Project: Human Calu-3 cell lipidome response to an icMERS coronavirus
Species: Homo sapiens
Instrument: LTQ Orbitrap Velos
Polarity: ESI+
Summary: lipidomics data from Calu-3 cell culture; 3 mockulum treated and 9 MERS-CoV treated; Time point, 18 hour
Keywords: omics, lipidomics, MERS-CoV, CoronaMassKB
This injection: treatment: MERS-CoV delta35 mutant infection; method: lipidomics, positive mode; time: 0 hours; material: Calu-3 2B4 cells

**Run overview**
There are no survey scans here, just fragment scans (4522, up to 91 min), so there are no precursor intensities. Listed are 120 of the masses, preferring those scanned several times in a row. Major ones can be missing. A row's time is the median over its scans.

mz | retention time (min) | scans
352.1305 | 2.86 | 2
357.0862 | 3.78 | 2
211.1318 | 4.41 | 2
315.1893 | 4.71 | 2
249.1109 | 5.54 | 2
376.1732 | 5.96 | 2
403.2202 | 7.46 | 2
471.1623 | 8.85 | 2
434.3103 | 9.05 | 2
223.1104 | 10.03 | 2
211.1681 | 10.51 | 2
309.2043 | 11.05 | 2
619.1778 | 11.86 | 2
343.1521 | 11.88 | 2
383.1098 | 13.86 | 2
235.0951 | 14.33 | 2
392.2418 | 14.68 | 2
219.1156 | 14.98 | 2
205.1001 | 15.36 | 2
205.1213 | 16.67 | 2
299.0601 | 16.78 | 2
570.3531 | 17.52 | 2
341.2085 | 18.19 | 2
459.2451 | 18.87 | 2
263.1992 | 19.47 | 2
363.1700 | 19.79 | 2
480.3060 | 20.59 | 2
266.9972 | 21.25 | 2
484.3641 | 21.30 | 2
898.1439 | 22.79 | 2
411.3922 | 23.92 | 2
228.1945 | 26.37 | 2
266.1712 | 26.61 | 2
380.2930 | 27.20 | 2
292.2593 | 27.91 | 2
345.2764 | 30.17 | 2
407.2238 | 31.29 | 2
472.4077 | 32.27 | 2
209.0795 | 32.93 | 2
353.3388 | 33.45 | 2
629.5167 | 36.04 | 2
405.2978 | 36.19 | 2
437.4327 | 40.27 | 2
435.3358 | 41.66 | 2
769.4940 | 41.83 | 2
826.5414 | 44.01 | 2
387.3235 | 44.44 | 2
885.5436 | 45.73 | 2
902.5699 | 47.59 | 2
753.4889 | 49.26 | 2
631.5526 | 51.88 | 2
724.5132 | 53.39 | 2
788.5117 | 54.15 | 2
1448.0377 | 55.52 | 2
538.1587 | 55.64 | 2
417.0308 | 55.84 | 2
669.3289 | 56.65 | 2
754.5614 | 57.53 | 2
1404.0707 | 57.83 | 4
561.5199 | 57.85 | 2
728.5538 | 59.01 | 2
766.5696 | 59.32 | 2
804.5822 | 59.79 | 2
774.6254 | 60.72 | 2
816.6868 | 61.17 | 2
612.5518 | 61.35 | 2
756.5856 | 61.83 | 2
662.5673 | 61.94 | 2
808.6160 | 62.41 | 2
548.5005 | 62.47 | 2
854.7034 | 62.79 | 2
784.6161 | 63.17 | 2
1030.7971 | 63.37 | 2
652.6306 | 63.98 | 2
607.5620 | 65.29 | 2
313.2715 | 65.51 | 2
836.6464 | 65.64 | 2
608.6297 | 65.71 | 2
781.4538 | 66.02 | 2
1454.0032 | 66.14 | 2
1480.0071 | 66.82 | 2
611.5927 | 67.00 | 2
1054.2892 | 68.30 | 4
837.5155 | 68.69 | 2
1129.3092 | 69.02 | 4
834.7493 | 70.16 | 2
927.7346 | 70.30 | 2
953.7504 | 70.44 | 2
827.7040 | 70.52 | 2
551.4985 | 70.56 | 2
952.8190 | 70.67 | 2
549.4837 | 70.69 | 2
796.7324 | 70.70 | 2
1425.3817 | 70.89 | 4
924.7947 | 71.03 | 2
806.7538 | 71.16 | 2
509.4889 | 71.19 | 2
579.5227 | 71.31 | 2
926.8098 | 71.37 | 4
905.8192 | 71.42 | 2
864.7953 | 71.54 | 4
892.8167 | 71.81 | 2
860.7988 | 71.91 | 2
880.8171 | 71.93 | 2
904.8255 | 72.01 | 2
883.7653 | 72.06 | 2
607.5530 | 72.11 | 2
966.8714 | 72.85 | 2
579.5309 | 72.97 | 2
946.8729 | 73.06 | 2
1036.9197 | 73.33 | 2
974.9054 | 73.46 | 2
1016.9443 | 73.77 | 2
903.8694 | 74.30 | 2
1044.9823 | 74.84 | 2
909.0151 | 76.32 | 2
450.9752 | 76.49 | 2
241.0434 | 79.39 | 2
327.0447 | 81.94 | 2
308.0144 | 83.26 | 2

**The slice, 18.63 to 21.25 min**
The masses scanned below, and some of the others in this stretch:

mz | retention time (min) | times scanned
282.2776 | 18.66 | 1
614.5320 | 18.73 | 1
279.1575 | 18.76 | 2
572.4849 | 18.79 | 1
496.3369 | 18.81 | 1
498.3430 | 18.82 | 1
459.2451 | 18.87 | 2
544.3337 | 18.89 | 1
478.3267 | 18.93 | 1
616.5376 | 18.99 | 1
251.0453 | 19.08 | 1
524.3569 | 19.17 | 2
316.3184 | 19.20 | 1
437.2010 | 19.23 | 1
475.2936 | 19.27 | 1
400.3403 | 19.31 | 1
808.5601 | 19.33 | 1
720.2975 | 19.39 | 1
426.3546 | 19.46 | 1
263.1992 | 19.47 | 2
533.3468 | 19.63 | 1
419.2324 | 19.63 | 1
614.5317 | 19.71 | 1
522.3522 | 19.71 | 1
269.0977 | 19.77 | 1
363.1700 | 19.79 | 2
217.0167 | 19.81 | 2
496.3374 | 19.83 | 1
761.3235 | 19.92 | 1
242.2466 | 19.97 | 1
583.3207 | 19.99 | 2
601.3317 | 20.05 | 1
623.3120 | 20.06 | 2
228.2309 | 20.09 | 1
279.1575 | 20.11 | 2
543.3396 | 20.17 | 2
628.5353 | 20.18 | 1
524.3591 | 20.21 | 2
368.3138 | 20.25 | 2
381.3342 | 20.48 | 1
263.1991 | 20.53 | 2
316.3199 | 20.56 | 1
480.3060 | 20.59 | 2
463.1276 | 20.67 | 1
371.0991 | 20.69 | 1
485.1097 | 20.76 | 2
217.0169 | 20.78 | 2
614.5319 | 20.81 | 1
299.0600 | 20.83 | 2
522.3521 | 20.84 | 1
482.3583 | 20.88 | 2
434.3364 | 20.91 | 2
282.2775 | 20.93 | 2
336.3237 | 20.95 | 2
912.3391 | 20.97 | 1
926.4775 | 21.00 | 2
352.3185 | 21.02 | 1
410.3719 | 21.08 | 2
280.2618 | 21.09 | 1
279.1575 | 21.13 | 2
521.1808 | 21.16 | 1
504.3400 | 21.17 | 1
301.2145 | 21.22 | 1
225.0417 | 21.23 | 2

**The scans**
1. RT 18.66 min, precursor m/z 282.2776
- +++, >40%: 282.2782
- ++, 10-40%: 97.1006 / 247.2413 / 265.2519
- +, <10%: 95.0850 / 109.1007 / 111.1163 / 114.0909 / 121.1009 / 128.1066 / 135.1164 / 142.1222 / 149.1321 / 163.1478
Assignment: A weak lead: FA 18:1 amide, C18H35NO, [M+H]+. (p = 0.61).
Assigned peaks: 95.0850 C7H11+; 97.1006 C7H13+; 109.1007 C8H13+; 111.1163 C8H15+; 114.0909 C6H12NO+; 121.1009 C9H13+; 128.1066 C7H14NO+; 135.1164 C10H15+; 142.1222 C8H16NO+; 149.1321 C11H17+; 247.2413 C18H31+ (loss of H2O + NH3); 265.2519 C18H33O+ (loss of NH3); 282.2782 precursor

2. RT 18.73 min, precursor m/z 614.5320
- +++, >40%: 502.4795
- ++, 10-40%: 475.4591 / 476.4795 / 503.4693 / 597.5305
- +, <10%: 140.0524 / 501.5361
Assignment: Reads as inorganic or metal-containing ion. This scan alone may not settle the call. (p = 0.78)

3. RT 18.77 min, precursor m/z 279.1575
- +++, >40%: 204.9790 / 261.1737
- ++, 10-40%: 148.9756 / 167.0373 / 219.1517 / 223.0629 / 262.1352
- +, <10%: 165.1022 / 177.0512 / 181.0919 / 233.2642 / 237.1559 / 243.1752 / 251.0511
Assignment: The ion is C16H23O4+. This scan alone may not settle the call. Much of the strong signal is not assigned to this ion.

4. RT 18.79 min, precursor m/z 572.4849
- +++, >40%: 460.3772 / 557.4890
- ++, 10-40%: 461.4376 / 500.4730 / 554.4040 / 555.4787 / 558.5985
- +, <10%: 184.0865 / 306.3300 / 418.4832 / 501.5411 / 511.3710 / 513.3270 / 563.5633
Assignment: Tentative composition C33H66NO6+. This scan alone may not settle the call.

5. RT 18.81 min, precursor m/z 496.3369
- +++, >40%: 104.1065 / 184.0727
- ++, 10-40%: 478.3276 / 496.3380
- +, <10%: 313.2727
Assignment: LPC 16:0, C24H50NO7P, [M+H]+; lysophosphatidylcholine by its class-specific fragments. The spectrum gives chain length, not branching or attachment site.
Assigned peaks: 104.1065 C5H14NO+; 184.0727 C5H15NO4P+; 478.3276 C24H49NO6P+ (loss of H2O); 496.3380 precursor

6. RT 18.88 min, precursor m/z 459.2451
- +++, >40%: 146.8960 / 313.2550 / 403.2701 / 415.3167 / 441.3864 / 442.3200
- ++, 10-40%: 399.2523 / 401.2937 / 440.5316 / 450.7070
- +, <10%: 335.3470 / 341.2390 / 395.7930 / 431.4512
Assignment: Tentative composition C21H41NaO7P+. This scan alone may not settle the call.

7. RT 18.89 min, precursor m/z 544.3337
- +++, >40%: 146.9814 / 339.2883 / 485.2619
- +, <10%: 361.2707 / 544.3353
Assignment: C26H52NNaO7P+; most likely C26H52NO7P as [M+Na]+. No structure assigned. (p = 0.99). Class: Glycerophospholipids.
Assigned peaks: 146.9814 C2H5NaO4P+; 339.2883 C21H39O3+; 361.2707 C21H38NaO3+; 485.2619 C23H43NaO7P+ (loss of C3H9N); 544.3353 precursor

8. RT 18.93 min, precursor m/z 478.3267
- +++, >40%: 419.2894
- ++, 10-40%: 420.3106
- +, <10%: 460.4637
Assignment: A weak lead: LPC 16:0, C24H50NO7P, [M+H-H2O]+. This scan alone may not settle the call. (p = 0.66).
Assigned peaks: 419.2894 C22H44O5P+ (loss of C2H5NO)

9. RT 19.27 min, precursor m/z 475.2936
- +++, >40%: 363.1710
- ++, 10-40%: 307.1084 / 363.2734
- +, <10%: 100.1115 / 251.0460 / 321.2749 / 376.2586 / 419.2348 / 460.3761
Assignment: C28H44O4P+; most likely C28H43O4P as [M+H]+. No structure assigned. (p = 0.95). Class: Organic phosphoric acids and derivatives.
Assigned peaks: 251.0460 C12H12O4P+; 307.1084 C16H20O4P+; 363.1710 C20H28O4P+; 419.2348 C24H36O4P+ (loss of C4H8)
Chance of each structure for C28H43O4P [M+H]+: bis(2,4-ditert-butylphenyl) hydrogen phosphate, CC(C)(C)c1ccc(OP(=O)(O)Oc2ccc(C(C)(C)C)cc2C(C)(C)C)c(C(C)(C)C)c1: 34%; none of these: 66%

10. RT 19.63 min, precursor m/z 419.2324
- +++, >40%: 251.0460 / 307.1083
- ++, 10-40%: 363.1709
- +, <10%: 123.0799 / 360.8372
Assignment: [M+H]+ of C24H35O4P; a weak lead is CC(C)(C)c1ccc(OP(=O)(O)Oc2ccccc2C(C)(C)C)c(C(C)(C)C)c1 or something close to it. (p = 0.50). Class: Organic phosphoric acids and derivatives.
Assigned peaks: 123.0799 C8H11O+; 251.0460 C12H12O4P+; 307.1083 C16H20O4P+; 363.1709 C20H28O4P+ (loss of C4H8)
Chance of each structure for C24H35O4P [M+H]+: CC(C)(C)c1ccc(OP(=O)(O)Oc2ccccc2C(C)(C)C)c(C(C)(C)C)c1: 13%; CC(C)(C)c1ccc(OP(=O)(O)Oc2ccc(C(C)(C)C)cc2C(C)(C)C)cc1 (in silico): 5%; none of these: 82%

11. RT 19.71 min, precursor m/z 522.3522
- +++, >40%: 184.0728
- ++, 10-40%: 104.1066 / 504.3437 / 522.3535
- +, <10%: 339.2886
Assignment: [M+H]+ of LPC 18:1, C26H52NO7P (rule-based lipid annotation). The chain is known only by its carbons and double bonds.
Assigned peaks: 104.1066 C5H14NO+; 184.0728 C5H15NO4P+; 504.3437 C26H51NO6P+ (loss of H2O); 522.3535 precursor

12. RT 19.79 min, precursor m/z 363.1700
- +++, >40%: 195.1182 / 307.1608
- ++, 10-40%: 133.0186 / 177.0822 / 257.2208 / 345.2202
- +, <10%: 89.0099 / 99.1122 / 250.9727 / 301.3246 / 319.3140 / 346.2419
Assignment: Tentative composition C20H28O4P+. This scan alone may not settle the call. Much of the strong signal is not assigned to this ion.

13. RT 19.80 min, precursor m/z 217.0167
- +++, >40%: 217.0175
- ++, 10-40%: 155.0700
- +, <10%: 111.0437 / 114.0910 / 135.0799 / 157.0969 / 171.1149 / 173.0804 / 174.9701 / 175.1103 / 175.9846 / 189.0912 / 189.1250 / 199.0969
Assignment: By mass alone: 111.0437 C6H7O2+. Formula: undetermined. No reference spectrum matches.

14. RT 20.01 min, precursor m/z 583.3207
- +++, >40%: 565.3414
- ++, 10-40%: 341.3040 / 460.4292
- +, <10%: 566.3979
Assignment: Tentative composition C27H52O11P+. This scan alone may not settle the call. Much of the strong signal is not assigned to this ion.

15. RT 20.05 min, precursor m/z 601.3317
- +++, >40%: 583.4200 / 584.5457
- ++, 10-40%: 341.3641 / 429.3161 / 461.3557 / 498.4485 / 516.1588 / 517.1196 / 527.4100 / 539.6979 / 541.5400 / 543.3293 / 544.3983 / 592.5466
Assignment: Tentative composition C27H54O12P+. This scan alone may not settle the call. Much of the strong signal is not assigned to this ion.

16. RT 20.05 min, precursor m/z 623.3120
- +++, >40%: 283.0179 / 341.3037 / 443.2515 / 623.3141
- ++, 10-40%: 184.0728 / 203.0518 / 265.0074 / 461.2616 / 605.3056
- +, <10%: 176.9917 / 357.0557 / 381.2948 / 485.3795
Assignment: Probably LPI 18:0, C27H53O12P, as [M+Na]+. (p = 0.74).
Assigned peaks: 176.9917 C3H7NaO5P+; 203.0518 C6H12NaO6+; 265.0074 C6H11NaO8P+; 283.0179 C6H13NaO9P+; 341.3037 C21H41O3+; 381.2948 C21H42NaO4+; 443.2515 C21H41NaO6P+; 461.2616 C21H43NaO7P+; 605.3056 C27H51NaO11P+ (loss of H2O); 623.3141 precursor

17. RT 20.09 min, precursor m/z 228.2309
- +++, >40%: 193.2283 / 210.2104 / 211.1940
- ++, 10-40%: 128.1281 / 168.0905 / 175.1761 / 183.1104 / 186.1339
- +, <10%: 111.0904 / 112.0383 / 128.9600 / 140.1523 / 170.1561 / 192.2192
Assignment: Tentative composition C14H30NO+. Much of the strong signal is not assigned to this ion.

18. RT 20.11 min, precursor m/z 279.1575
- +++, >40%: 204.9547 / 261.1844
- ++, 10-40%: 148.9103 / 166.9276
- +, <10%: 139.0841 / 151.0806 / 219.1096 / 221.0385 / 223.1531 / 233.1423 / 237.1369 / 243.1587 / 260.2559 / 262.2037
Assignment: The ion is C16H23O4+. This scan alone may not settle the call. Much of the strong signal is not assigned to this ion.

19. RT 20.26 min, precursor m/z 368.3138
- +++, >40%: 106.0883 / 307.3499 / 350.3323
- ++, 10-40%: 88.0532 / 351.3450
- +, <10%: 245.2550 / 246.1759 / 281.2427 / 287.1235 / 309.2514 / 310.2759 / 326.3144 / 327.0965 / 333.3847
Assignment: The ion is C22H42NO3+. This scan alone may not settle the call. Much of the strong signal is not assigned to this ion.

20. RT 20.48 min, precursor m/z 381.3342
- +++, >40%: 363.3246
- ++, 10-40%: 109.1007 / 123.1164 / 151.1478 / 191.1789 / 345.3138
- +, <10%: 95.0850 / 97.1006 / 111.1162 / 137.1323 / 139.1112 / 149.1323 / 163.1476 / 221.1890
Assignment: Level 3: related to FA 22:1, with +C2H2O (+42.0106 Da). Ion C24H45O3+, neutral C24H44O3. The scaffold is a hypothesis.
Assigned peaks: 95.0850 C7H11+; 97.1006 C7H13+; 109.1007 C8H13+; 111.1162 C8H15+; 123.1164 C9H15+; 137.1323 C10H17+; 139.1112 C9H15O+; 149.1323 C11H17+; 151.1478 C11H19+; 163.1476 C12H19+; 191.1789 C14H23+; 221.1890 C15H25O+; 345.3138 C24H41O+ (loss of 2 H2O); 363.3246 C24H43O2+ (loss of H2O)

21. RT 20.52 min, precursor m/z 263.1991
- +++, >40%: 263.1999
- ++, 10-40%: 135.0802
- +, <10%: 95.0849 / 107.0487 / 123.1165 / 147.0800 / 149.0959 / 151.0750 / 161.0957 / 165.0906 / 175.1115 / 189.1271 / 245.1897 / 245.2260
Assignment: The ion is C17H27O2+. (p = 0.99).
Assigned peaks: 95.0849 C7H11+; 107.0487 C7H7O+; 123.1165 C9H15+; 135.0802 C9H11O+; 147.0800 C10H11O+; 149.0959 C10H13O+; 151.0750 C9H11O2+; 161.0957 C11H13O+; 165.0906 C10H13O2+ (loss of C7H14); 175.1115 C12H15O+ (loss of C5H12O); 189.1271 C13H17O+ (loss of C4H10O); 245.1897 C17H25O+ (loss of H2O); 263.1999 precursor

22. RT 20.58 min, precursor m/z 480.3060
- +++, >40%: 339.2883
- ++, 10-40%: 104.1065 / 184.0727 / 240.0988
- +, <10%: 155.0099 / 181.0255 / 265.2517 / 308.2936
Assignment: The ion is C23H47NO7P+. (p = 1.00). Class: Glycerophospholipids.
Assigned peaks: 104.1065 C5H14NO+; 155.0099 C3H8O5P+; 181.0255 C5H10O5P+; 184.0727 C5H15NO4P+; 240.0988 C8H19NO5P+; 308.2936 C20H38NO+; 339.2883 C21H39O3+

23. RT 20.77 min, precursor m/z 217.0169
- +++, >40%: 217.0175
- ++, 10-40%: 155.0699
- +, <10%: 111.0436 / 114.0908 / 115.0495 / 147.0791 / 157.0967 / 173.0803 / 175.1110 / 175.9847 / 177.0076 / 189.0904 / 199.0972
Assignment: By mass alone: 111.0436 C6H7O2+. Formula: undetermined. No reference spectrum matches.

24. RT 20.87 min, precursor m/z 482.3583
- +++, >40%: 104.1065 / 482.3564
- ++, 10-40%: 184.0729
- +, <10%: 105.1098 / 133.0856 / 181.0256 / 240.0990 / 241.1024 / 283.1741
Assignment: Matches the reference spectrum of LPC O-16:0: C24H52NO6P, ion [M+H]+. The spectrum does not separate it from PC O-16:0. Belongs to ether lysophosphatidylcholine.
Assigned peaks: 104.1065 C5H14NO+; 181.0256 C5H10O5P+; 184.0729 C5H15NO4P+; 240.0990 C8H19NO5P+; 482.3564 precursor

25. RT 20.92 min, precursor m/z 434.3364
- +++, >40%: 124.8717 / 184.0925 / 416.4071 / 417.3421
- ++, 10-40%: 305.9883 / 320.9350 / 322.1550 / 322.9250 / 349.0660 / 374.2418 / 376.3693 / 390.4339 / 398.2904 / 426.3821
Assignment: The ion is C23H49NO4P+. This scan alone may not settle the call.

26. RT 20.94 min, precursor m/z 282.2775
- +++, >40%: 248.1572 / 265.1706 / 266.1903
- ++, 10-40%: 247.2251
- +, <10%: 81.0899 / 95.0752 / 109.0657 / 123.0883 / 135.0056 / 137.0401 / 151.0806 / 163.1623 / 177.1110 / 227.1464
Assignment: Tentative composition C18H36NO+. Much of the strong signal is not assigned to this ion.

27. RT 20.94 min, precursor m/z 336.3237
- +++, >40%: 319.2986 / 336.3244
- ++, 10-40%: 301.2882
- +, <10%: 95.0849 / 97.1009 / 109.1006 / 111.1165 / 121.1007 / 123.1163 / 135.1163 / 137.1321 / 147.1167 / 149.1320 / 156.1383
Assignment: The ion is C22H42NO+. (p = 0.98).
Assigned peaks: 95.0849 C7H11+; 97.1009 C7H13+; 109.1006 C8H13+; 111.1165 C8H15+; 121.1007 C9H13+; 123.1163 C9H15+; 135.1163 C10H15+; 137.1321 C10H17+; 147.1167 C11H15+; 149.1320 C11H17+; 156.1383 C9H18NO+; 301.2882 C22H37+ (loss of H2O + NH3); 319.2986 C22H39O+ (loss of NH3); 336.3244 precursor

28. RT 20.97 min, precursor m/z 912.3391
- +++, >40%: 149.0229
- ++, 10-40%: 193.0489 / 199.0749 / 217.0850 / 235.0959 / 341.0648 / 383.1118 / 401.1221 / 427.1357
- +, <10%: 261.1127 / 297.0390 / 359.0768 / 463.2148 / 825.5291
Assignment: C49H54NO16+; most likely C49H50O16 as [M+NH4]+. No structure assigned. (p = 0.83).
Assigned peaks: 149.0229 C8H5O3+; 193.0489 C10H9O4+; 199.0749 C13H11O2+; 217.0850 C13H13O3+; 235.0959 C13H15O4+; 297.0390 C16H9O6+; 341.0648 C18H13O7+; 383.1118 C21H19O7+; 401.1221 C21H21O8+; 427.1357 C23H23O8+; 463.2148 C21H35O11+

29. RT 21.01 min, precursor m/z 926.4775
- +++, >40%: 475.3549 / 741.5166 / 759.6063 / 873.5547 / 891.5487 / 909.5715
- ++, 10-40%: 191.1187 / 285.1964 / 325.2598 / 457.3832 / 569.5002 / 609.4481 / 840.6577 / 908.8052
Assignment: The ion is C57H68NO10+. This scan alone may not settle the call. Much of the strong signal is not assigned to this ion.

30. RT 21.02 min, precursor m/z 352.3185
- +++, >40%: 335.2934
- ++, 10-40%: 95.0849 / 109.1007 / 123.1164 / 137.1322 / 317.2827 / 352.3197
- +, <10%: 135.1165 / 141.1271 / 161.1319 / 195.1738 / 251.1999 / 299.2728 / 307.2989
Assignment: The ion is C22H42NO2+. (p = 0.99).
Assigned peaks: 95.0849 C7H11+; 109.1007 C8H13+; 123.1164 C9H15+; 135.1165 C10H15+; 137.1322 C10H17+; 141.1271 C9H17O+; 161.1319 C12H17+; 195.1738 C13H23O+; 251.1999 C16H27O2+; 299.2728 C22H35+ (loss of 2 H2O + NH3); 307.2989 C21H39O+ (loss of CH3NO); 317.2827 C22H37O+ (loss of H2O + NH3); 335.2934 C22H39O2+ (loss of NH3); 352.3197 precursor

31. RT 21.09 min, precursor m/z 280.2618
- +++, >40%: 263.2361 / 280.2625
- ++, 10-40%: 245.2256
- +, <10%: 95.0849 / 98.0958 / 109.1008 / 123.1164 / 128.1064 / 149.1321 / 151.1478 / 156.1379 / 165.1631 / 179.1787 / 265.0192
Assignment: The ion is C18H34NO+. (p = 1.00). Class: Fatty Acyls.
Assigned peaks: 95.0849 C7H11+; 98.0958 C6H12N+; 109.1008 C8H13+; 123.1164 C9H15+; 128.1064 C7H14NO+; 149.1321 C11H17+; 151.1478 C11H19+; 156.1379 C9H18NO+; 165.1631 C12H21+; 179.1787 C13H23+; 245.2256 C18H29+ (loss of H2O + NH3); 263.2361 C18H31O+ (loss of NH3); 280.2625 precursor

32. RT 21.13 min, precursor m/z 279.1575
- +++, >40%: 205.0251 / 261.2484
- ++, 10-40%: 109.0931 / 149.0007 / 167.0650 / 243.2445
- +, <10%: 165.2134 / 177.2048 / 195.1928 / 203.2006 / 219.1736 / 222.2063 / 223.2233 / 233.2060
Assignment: The ion is C16H23O4+. This scan alone may not settle the call. Much of the strong signal is not assigned to this ion.

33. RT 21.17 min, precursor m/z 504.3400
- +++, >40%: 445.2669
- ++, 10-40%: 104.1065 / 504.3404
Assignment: A weak lead: LPC O-16:0, C24H52NO6P, [M+Na]+. (p = 0.63).
Assigned peaks: 104.1065 C5H14NO+; 445.2669 C21H43NaO6P+ (loss of C3H9N); 504.3404 precursor

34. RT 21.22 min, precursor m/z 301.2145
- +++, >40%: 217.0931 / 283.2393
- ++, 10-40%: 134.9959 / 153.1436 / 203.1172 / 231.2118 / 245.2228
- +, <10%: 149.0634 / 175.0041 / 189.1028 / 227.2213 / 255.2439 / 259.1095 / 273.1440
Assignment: The ion is C20H29O2+. This scan alone may not settle the call. Much of the strong signal is not assigned to this ion.

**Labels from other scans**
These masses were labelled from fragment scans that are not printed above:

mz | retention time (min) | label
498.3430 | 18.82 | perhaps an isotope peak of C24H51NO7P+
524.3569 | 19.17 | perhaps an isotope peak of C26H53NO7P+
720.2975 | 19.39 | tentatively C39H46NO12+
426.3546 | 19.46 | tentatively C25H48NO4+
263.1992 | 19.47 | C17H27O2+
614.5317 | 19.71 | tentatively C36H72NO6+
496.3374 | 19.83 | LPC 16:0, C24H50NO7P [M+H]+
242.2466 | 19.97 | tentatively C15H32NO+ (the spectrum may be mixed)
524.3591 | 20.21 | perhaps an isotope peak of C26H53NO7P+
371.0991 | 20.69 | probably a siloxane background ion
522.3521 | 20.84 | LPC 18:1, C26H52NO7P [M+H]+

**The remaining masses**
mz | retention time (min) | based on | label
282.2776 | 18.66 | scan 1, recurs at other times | tentatively FA 18:1 amide, C18H35NO [M+H]+, usually a lab contaminant (perhaps background, or a peak's tail)
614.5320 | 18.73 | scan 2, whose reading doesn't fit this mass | unknown
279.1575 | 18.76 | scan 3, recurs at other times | probably C16H23O4+ (the spectrum may be mixed) (perhaps background, or a peak's tail)
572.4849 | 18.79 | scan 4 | tentatively C33H66NO6+
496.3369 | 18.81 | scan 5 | LPC 16:0, C24H50NO7P [M+H]+
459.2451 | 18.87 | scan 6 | tentatively C21H41NaO7P+
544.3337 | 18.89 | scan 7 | probably C26H52NO7P [M+Na]+
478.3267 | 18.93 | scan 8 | tentatively LPC 16:0, C24H50NO7P [M+H-H2O]+
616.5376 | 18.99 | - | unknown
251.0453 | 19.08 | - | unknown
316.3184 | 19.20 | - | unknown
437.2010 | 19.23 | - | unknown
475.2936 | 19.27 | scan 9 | probably C28H43O4P [M+H]+
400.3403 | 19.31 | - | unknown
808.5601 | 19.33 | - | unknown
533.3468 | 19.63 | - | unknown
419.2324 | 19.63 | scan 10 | tentatively CC(C)(C)c1ccc(OP(=O)(O)Oc2ccccc2C(C)(C)C)c(C(C)(C)C)c1 or an isomer, C24H35O4P [M+H]+, usually a lab contaminant
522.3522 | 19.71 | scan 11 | LPC 18:1, C26H52NO7P [M+H]+
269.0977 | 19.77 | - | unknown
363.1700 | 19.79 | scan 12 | tentatively C20H28O4P+ (the spectrum may be mixed)
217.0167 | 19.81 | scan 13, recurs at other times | unknown (perhaps background, or a peak's tail)
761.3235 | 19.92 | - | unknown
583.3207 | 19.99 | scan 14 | tentatively C27H52O11P+ (the spectrum may be mixed)
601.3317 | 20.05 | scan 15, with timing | probably [M+H]+ of the molecule that gives 623.3120 (likely LPI 18:0)
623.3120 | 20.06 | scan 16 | likely LPI 18:0, C27H53O12P [M+Na]+
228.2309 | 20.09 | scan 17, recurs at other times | tentatively C14H30NO+ (the spectrum may be mixed) (perhaps background, or a peak's tail)
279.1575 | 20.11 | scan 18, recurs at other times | probably C16H23O4+ (the spectrum may be mixed) (perhaps background, or a peak's tail)
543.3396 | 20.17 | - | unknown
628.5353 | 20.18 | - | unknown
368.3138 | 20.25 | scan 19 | probably C22H42NO3+ (the spectrum may be mixed)
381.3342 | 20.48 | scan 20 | C24H45O3+
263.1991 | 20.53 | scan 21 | C17H27O2+
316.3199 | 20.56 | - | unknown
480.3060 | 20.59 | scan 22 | C23H47NO7P+
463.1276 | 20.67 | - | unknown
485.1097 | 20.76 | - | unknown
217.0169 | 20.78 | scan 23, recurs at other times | unknown (perhaps background, or a peak's tail)
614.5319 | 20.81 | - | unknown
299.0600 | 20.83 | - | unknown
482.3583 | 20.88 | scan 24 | putatively LPC O-16:0 or an isomer, C24H52NO6P [M+H]+
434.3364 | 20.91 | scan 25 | probably C23H49NO4P+
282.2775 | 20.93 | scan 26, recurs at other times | tentatively C18H36NO+ (the spectrum may be mixed) (perhaps background, or a peak's tail)
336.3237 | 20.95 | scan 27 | C22H42NO+
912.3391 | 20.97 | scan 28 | probably C49H50O16 [M+NH4]+
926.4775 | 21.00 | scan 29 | probably C57H68NO10+ (the spectrum may be mixed)
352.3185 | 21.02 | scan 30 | C22H42NO2+
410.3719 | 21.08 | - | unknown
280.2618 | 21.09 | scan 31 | C18H34NO+
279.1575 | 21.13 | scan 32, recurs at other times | probably C16H23O4+ (the spectrum may be mixed) (perhaps background, or a peak's tail)
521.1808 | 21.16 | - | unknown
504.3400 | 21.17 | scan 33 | tentatively LPC O-16:0, C24H52NO6P [M+Na]+
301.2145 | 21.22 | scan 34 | probably C20H29O2+ (the spectrum may be mixed)
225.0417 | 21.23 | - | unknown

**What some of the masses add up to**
- At 20.06 min, 2 masses probably come from one molecule, likely LPI 18:0 (C27H53O12P): 623.3120 [M+Na]+ and 601.3317 [M+H]+.